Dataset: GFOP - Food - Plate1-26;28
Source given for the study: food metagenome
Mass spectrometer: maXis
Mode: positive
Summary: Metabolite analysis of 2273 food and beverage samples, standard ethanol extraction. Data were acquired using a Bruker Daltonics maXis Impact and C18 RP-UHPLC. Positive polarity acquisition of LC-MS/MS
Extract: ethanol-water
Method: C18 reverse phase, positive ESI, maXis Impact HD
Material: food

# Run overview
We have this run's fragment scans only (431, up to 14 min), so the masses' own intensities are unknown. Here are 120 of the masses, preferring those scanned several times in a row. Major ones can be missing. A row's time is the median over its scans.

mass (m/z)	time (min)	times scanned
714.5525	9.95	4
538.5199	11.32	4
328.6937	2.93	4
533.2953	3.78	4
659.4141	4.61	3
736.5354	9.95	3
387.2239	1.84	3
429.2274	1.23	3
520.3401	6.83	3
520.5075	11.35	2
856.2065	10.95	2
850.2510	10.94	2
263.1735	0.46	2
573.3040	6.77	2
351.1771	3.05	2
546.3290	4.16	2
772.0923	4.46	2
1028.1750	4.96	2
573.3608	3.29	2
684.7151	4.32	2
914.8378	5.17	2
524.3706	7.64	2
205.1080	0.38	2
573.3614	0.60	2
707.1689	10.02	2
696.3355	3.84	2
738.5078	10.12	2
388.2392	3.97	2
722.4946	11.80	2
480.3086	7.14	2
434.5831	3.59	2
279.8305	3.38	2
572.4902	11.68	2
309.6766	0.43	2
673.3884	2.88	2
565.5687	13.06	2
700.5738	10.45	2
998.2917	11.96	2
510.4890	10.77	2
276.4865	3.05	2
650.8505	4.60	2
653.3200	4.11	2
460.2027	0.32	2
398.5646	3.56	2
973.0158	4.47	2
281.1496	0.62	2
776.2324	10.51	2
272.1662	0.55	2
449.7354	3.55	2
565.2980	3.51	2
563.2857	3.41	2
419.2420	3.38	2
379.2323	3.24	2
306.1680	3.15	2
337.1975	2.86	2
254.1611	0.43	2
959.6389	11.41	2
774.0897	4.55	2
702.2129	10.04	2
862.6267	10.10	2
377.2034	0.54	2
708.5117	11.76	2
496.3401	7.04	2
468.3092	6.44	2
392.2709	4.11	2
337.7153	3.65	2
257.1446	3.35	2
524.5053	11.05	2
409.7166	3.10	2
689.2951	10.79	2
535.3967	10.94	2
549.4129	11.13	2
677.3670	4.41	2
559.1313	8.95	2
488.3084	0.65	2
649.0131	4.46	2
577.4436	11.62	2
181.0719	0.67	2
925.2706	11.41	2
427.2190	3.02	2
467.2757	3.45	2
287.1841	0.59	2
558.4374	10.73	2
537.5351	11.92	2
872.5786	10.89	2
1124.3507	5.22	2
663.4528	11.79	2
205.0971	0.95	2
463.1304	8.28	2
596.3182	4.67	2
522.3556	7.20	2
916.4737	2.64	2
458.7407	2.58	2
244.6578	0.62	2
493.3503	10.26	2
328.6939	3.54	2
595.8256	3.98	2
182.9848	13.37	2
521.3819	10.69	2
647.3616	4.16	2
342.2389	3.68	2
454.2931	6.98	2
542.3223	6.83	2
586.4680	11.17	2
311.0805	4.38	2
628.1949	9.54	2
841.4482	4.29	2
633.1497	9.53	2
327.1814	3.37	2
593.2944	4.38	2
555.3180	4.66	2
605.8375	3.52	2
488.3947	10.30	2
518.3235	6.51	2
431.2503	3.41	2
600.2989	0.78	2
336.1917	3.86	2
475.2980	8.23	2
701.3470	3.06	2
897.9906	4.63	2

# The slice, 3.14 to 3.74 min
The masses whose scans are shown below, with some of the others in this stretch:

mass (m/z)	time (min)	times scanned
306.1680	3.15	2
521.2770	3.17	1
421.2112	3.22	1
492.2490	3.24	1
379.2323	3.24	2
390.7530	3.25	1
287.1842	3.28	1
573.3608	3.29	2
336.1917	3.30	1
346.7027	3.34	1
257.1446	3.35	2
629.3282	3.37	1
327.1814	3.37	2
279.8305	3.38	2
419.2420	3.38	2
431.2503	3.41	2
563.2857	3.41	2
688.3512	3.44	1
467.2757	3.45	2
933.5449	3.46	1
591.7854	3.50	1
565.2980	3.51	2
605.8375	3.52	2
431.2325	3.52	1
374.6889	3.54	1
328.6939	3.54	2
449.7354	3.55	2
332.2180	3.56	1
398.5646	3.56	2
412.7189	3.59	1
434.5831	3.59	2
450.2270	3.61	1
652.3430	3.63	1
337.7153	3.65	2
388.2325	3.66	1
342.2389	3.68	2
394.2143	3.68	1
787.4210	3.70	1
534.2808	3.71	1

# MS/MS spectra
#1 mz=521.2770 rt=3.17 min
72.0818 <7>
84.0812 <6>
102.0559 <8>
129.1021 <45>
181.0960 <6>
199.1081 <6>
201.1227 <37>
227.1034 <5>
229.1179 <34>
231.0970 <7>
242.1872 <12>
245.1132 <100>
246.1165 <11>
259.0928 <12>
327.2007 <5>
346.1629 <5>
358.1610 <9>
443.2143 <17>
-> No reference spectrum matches. No formula scored well. Fragments with one fitting formula: 129.1021 C6H13N2O+, 84.0812 C5H10N+.

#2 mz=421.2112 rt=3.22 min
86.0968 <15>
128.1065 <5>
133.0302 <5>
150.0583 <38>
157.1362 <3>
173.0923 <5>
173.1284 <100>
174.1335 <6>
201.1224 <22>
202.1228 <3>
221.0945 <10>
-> Likely formula C17H32N4O6S ([M+H]+, ion C17H33N4O6S+). Confidence 0.99.
Peak formulas, by exact mass:
m/z 86.0968 C5H12N+
m/z 128.1065 C7H14NO+
m/z 150.0583 C5H12NO2S+
m/z 173.0923 C7H13N2O3+
m/z 173.1284 C8H17N2O2+
m/z 201.1224 C9H17N2O3+

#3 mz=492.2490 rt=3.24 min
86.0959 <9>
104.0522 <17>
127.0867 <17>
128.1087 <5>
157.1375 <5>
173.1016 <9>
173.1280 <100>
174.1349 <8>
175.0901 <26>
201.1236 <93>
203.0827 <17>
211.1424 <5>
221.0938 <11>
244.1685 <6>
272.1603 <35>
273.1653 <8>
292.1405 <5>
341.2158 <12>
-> Likely formula C20H37N5O7S ([M+H]+, ion C20H38N5O7S+). Confidence 0.99. Class: Carboxylic acids and derivatives.
Peak formulas, by exact mass:
m/z 86.0959 C5H12N+
m/z 104.0522 C4H10NS+
m/z 127.0867 C6H11N2O+
m/z 173.1280 C8H17N2O2+
m/z 174.1349 C6H16N5O+
m/z 175.0901 C7H15N2OS+
m/z 201.1236 C9H17N2O3+
m/z 272.1603 C12H22N3O4+

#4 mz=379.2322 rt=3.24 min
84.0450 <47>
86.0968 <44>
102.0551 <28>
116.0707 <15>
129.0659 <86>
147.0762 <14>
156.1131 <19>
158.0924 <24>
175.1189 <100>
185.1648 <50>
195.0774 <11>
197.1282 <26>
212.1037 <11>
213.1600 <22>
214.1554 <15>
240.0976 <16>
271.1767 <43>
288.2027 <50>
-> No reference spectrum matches. No formula scored well. Fragments with one fitting formula: 158.0924 C6H12N3O2+, 156.1131 C7H14N3O+, 147.0762 C5H11N2O3+, 129.0659 C5H9N2O2+, 116.0707 C5H10NO2+, 102.0551 C4H8NO2+, 86.0968 C5H12N+, 84.0450 C4H6NO+. Commonly read as 86.0968 (leucine or isoleucine immonium), 84.0450 (glutamate or glutamine fragment), though other structures fit.

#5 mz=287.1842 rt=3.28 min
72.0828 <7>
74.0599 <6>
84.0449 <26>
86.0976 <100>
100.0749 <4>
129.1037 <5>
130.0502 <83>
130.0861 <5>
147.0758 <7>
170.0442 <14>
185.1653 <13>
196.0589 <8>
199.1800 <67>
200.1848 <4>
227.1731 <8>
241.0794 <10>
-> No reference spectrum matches. No formula scored well. Fragments with one fitting formula: 84.0449 C4H6NO+, 74.0599 C3H8NO+. Commonly read as 84.0449 (glutamate or glutamine fragment), though other structures fit.

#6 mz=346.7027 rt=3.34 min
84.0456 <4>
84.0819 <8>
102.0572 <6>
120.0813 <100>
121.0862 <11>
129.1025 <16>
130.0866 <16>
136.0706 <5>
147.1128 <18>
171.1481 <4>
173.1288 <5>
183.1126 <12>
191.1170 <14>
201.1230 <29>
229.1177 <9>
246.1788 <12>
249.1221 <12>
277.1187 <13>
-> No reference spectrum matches. No formula scored well. Fragments with one fitting formula: 130.0866 C6H12NO2+, 129.1025 C6H13N2O+, 120.0813 C8H10N+. Commonly read as 120.0813 (phenylalanine immonium), though other structures fit.

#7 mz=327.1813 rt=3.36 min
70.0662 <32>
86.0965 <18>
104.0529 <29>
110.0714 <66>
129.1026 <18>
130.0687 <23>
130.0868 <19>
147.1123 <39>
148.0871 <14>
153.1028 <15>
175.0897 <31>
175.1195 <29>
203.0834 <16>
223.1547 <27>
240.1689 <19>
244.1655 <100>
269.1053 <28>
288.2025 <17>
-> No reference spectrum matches. No formula scored well. Fragments with one fitting formula: 153.1028 C8H13N2O+, 147.1123 C6H15N2O2+, 130.0868 C6H12NO2+, 129.1026 C6H13N2O+, 110.0714 C5H8N3+, 86.0965 C5H12N+. Commonly read as 110.0714 (histidine immonium), 86.0965 (leucine or isoleucine immonium), though other structures fit.

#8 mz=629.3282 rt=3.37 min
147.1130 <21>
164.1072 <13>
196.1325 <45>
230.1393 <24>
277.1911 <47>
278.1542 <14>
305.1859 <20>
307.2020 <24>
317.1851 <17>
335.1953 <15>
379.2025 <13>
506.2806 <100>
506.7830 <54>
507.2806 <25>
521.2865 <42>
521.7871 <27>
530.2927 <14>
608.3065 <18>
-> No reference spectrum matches. No formula scored well. Fragments with one fitting formula: 164.1072 C10H14NO+, 147.1130 C6H15N2O2+.

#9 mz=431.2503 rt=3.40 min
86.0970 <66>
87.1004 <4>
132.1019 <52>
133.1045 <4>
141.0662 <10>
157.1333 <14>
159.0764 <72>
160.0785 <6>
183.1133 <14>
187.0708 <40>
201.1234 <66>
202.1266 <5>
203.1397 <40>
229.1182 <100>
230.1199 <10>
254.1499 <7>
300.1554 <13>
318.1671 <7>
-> Likely formula C19H34N4O7 ([M+H]+, ion C19H35N4O7+). Confidence 1.00.
Peak formulas, by exact mass:
m/z 86.0970 C5H12N+
m/z 132.1019 C6H14NO2+
m/z 141.0662 C6H9N2O2+
m/z 157.1333 C8H17N2O+
m/z 159.0764 C6H11N2O3+
m/z 183.1133 C9H15N2O2+
m/z 187.0708 C7H11N2O4+
m/z 201.1234 C9H17N2O3+
m/z 203.1397 C9H19N2O3+
m/z 229.1182 C10H17N2O4+
m/z 254.1499 C12H20N3O3+
m/z 300.1554 C13H22N3O5+

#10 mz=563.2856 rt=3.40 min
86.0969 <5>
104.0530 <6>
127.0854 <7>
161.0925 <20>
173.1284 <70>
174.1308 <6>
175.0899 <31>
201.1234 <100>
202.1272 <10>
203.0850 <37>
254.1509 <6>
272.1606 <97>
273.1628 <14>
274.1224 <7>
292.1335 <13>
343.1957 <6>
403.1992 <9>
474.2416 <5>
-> Likely formula C23H42N6O8S ([M+H]+, ion C23H43N6O8S+). Confidence 0.98.
Peak formulas, by exact mass:
m/z 86.0969 C5H12N+
m/z 104.0530 C4H10NS+
m/z 161.0925 C6H13N2O3+
m/z 173.1284 C8H17N2O2+
m/z 175.0899 C7H15N2OS+
m/z 201.1234 C9H17N2O3+
m/z 272.1606 C12H22N3O4+

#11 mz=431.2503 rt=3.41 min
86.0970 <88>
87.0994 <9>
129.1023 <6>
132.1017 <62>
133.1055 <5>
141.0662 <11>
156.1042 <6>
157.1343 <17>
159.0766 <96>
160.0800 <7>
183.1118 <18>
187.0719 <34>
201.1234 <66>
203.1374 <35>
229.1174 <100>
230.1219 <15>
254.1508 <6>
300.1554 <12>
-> Likely formula C19H34N4O7 ([M+H]+, ion C19H35N4O7+). Confidence 1.00.
Peak formulas, by exact mass:
m/z 86.0970 C5H12N+
m/z 129.1023 C6H13N2O+
m/z 132.1017 C6H14NO2+
m/z 141.0662 C6H9N2O2+
m/z 157.1343 C8H17N2O+
m/z 159.0766 C6H11N2O3+
m/z 183.1118 C9H15N2O2+
m/z 187.0719 C7H11N2O4+
m/z 201.1234 C9H17N2O3+
m/z 229.1174 C10H17N2O4+
m/z 254.1508 C12H20N3O3+
m/z 300.1554 C13H22N3O5+

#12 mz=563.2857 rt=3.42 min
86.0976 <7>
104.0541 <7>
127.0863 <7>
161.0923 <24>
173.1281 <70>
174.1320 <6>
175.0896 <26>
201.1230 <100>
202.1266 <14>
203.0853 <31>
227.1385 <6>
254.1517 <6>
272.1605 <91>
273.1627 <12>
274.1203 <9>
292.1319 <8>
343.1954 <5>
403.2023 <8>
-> Likely formula C23H42N6O8S ([M+H]+, ion C23H43N6O8S+). Confidence 0.98.
Peak formulas, by exact mass:
m/z 127.0863 C6H11N2O+
m/z 161.0923 C6H13N2O3+
m/z 173.1281 C8H17N2O2+
m/z 175.0896 C7H15N2OS+
m/z 201.1230 C9H17N2O3+
m/z 227.1385 C11H19N2O3+
m/z 272.1605 C12H22N3O4+

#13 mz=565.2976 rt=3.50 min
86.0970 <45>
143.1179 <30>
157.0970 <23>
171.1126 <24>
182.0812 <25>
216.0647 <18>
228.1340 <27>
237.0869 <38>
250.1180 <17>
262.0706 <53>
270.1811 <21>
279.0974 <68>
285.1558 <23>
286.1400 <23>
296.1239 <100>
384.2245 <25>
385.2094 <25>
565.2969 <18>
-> Likely formula C26H40N6O8 ([M+H]+, ion C26H41N6O8+). Confidence 0.98.
Candidates for C26H40N6O8 [M+H]+, with the chance of each:
CC(C)CC(NC(=O)CNC(=O)C(N)C(C)C)C(=O)NC(CC(N)=O)C(=O)NC(Cc1ccc(O)cc1)C(=O)O (in silico): 0.13
none of these: 0.87
Peak formulas, by exact mass:
m/z 86.0970 C5H12N+
m/z 143.1179 C7H15N2O+
m/z 157.0970 C7H13N2O2+
m/z 171.1126 C8H15N2O2+
m/z 182.0812 C9H12NO3+
m/z 216.0647 C12H10NO3+
m/z 228.1340 C10H18N3O3+
m/z 237.0869 C11H13N2O4+
m/z 250.1180 C12H16N3O3+
m/z 262.0706 C13H12NO5+
m/z 270.1811 C13H24N3O3+
m/z 279.0974 C13H15N2O5+
m/z 285.1558 C12H21N4O4+
m/z 286.1400 C12H20N3O5+
m/z 296.1239 C13H18N3O5+
m/z 384.2245 C17H30N5O5+
m/z 565.2969 C26H41N6O8+ (precursor)

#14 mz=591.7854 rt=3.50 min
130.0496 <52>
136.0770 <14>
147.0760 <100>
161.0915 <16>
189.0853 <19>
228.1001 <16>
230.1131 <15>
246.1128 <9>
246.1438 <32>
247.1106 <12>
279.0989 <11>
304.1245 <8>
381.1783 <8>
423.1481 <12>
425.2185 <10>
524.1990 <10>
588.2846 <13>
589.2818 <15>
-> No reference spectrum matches. No formula scored well. Fragments with one fitting formula: 161.0915 C6H13N2O3+, 147.0760 C5H11N2O3+, 130.0496 C5H8NO3+.

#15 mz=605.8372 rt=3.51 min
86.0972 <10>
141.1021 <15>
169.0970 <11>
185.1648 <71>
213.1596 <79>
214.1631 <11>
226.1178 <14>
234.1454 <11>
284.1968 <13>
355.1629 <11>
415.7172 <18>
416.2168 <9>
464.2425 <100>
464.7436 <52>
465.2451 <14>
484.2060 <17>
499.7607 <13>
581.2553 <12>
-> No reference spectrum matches. No formula scored well. Fragments with one fitting formula: 141.1021 C7H13N2O+.

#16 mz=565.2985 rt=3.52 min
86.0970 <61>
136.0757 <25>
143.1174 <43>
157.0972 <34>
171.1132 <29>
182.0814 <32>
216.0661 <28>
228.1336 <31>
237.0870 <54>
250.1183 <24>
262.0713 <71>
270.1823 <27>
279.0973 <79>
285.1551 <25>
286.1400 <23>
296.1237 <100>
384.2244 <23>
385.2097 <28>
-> Likely formula C26H40N6O8 ([M+H]+, ion C26H41N6O8+). Confidence 0.98. Class: Polypeptides.
Candidates for C26H40N6O8 [M+H]+, with the chance of each:
CC(C)CC(NC(=O)CNC(=O)C(N)C(C)C)C(=O)NC(CC(N)=O)C(=O)NC(Cc1ccc(O)cc1)C(=O)O (in silico): 0.13
none of these: 0.87
Peak formulas, by exact mass:
m/z 86.0970 C5H12N+
m/z 136.0757 C8H10NO+
m/z 143.1174 C7H15N2O+
m/z 157.0972 C7H13N2O2+
m/z 171.1132 C8H15N2O2+
m/z 182.0814 C9H12NO3+
m/z 216.0661 C12H10NO3+
m/z 228.1336 C10H18N3O3+
m/z 237.0870 C11H13N2O4+
m/z 250.1183 C12H16N3O3+
m/z 279.0973 C13H15N2O5+
m/z 286.1400 C12H20N3O5+
m/z 296.1237 C13H18N3O5+
m/z 384.2244 C17H30N5O5+

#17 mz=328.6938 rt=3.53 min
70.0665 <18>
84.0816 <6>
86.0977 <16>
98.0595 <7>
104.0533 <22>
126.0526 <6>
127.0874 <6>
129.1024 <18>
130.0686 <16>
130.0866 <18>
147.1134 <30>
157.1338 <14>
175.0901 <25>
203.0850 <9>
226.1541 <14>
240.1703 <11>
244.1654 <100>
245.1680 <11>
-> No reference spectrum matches. No formula scored well.

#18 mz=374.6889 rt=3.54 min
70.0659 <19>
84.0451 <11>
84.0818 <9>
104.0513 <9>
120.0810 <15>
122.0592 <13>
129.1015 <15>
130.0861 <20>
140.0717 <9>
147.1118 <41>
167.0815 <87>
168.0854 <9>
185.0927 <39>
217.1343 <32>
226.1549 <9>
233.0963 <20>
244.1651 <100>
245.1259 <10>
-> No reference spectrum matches. No formula scored well. Fragments with one fitting formula: 167.0815 C8H11N2O2+, 130.0861 C6H12NO2+, 120.0810 C8H10N+, 84.0451 C4H6NO+. Commonly read as 120.0810 (phenylalanine immonium), though other structures fit.

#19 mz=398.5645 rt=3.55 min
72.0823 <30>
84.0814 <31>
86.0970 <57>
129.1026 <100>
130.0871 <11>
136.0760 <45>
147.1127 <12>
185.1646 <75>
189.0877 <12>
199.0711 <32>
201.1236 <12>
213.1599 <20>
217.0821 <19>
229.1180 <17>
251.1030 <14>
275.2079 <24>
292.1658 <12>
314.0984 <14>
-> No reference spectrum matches. No formula scored well. Fragments with one fitting formula: 147.1127 C6H15N2O2+, 136.0760 C8H10NO+, 129.1026 C6H13N2O+, 86.0970 C5H12N+, 84.0814 C5H10N+. Commonly read as 136.0760 (tyrosine immonium), 86.0970 (leucine or isoleucine immonium), 84.0814 (lysine or pipecolate immonium), though other structures fit.

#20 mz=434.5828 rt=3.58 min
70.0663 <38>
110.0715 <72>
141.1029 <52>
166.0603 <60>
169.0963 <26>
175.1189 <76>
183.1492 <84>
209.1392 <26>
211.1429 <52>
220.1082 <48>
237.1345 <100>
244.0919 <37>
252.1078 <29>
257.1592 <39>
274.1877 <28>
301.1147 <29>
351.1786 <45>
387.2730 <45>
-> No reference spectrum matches. No formula scored well. Fragments with one fitting formula: 166.0603 C7H8N3O2+, 141.1029 C7H13N2O+.

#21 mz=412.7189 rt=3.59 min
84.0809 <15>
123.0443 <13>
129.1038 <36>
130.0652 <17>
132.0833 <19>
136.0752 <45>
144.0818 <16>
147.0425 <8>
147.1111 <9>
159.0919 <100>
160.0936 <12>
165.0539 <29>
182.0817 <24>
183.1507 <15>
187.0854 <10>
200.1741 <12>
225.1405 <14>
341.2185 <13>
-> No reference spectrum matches. No formula scored well. Fragments with one fitting formula: 159.0919 C10H11N2+, 130.0652 C9H8N+, 123.0443 C7H7O2+, 84.0809 C5H10N+. Commonly read as 159.0919 (tryptophan immonium), 130.0652 (indole methylene), though other structures fit.

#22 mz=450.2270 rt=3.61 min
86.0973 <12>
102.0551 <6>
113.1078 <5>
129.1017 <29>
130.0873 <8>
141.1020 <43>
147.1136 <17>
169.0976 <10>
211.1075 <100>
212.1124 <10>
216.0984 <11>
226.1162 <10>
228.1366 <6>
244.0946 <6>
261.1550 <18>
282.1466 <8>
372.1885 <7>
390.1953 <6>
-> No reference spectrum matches. No formula scored well. Fragments with one fitting formula: 113.1078 C6H13N2+, 102.0551 C4H8NO2+.

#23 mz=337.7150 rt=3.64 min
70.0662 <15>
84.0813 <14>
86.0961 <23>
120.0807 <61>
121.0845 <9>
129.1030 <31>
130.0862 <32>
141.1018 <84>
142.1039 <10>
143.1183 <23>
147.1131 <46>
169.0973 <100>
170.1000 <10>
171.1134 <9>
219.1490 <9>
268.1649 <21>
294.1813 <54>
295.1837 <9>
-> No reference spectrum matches. No formula scored well. Fragments with one fitting formula: 130.0862 C6H12NO2+, 120.0807 C8H10N+, 86.0961 C5H12N+, 84.0813 C5H10N+. Commonly read as 120.0807 (phenylalanine immonium), 86.0961 (leucine or isoleucine immonium), though other structures fit.

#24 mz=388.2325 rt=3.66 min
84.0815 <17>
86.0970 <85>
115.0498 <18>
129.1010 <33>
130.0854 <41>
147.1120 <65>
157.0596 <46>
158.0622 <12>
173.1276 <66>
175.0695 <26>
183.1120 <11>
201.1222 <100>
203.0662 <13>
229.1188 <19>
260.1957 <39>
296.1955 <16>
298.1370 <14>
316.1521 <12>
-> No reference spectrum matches. No formula scored well. Fragments with one fitting formula: 115.0498 C4H7N2O2+, 86.0970 C5H12N+, 84.0815 C5H10N+. Commonly read as 86.0970 (leucine or isoleucine immonium), 84.0815 (lysine or pipecolate immonium), though other structures fit.

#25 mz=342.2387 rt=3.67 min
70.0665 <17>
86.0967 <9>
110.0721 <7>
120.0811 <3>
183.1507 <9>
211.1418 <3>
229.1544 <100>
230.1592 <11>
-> diprotin A, C17H31N3O4, [M+H]+, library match (level 2). SMILES CCC(C)C(N)C(=O)N1CCCC1C(=O)NC(C(=O)O)C(C)CC A positional isomer or stereoisomer could give the same spectrum.
Peak formulas, by exact mass:
m/z 86.0967 C5H12N+
m/z 229.1544 C11H21N2O3+

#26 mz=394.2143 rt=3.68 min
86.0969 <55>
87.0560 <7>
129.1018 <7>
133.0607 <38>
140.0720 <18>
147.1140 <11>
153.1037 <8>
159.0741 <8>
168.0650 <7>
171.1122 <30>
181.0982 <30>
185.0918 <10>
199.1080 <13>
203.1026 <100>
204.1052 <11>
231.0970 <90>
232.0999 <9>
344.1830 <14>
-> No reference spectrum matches. No formula scored well. Fragments with one fitting formula: 87.0560 C3H7N2O+, 86.0969 C5H12N+. Commonly read as 86.0969 (leucine or isoleucine immonium), though other structures fit.

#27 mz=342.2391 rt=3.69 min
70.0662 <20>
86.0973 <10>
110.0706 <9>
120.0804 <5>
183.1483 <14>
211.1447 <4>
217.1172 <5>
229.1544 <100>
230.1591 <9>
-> Neutral formula C17H31N3O4 ([M+H]+); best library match diprotin A, SMILES CCC(C)C(N)C(=O)N1CCCC1C(=O)NC(C(=O)O)C(C)CC. A positional isomer or stereoisomer could give the same spectrum.
Peak formulas, by exact mass:
m/z 86.0973 C5H12N+
m/z 183.1483 C10H19N2O+
m/z 211.1447 C11H19N2O2+
m/z 229.1544 C11H21N2O3+

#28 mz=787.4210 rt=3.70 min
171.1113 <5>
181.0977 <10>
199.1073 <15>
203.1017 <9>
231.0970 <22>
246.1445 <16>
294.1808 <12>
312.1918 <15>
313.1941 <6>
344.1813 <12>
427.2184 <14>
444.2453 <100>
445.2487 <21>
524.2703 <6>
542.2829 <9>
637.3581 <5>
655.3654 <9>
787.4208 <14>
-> Likely formula C34H58N8O13 ([M+H]+, ion C34H59N8O13+). Confidence 0.90.
Peak formulas, by exact mass:
m/z 181.0977 C9H13N2O2+
m/z 199.1073 C9H15N2O3+
m/z 231.0970 C9H15N2O5+
m/z 246.1445 C10H20N3O4+
m/z 294.1808 C15H24N3O3+
m/z 655.3654 C30H51N6O10+
m/z 787.4208 C34H59N8O13+ (precursor)

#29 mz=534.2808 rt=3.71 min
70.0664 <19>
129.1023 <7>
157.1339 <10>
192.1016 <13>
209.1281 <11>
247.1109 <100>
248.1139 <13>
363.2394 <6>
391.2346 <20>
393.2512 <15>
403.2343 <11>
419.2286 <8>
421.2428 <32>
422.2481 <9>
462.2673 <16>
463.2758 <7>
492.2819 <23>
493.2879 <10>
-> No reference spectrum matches. No formula scored well. Fragments with one fitting formula: 157.1339 C8H17N2O+, 129.1023 C6H13N2O+.

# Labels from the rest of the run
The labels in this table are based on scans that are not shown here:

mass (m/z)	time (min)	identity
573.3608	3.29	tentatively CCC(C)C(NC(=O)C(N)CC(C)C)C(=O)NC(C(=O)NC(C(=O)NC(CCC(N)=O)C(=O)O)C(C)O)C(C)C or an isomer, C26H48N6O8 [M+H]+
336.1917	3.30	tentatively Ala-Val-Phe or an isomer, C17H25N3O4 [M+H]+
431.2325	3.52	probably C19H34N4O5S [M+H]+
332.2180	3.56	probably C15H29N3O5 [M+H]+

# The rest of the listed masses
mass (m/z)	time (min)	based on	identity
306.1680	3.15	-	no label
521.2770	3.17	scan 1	no label
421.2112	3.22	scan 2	probably C17H32N4O6S [M+H]+
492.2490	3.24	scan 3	probably C20H37N5O7S [M+H]+
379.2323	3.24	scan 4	no label
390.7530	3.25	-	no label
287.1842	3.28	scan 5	no label
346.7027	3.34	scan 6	no label
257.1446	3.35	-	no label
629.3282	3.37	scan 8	no label
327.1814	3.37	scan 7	no label
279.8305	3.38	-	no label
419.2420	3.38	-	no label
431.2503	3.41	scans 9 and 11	probably C19H34N4O7 [M+H]+
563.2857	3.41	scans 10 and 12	probably C23H42N6O8S [M+H]+
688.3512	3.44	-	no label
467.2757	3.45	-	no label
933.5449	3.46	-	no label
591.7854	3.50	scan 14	no label
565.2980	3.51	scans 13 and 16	probably C26H40N6O8 [M+H]+
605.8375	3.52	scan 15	no label
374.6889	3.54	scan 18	no label
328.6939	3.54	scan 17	no label
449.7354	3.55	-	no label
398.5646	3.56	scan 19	no label
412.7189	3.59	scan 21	no label
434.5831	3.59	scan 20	no label
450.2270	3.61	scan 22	no label
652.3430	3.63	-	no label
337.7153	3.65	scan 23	no label
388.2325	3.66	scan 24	no label
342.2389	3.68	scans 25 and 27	putatively diprotin A or an isomer, C17H31N3O4 [M+H]+
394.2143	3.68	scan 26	no label
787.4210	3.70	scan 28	probably C34H58N8O13 [M+H]+
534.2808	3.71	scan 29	no label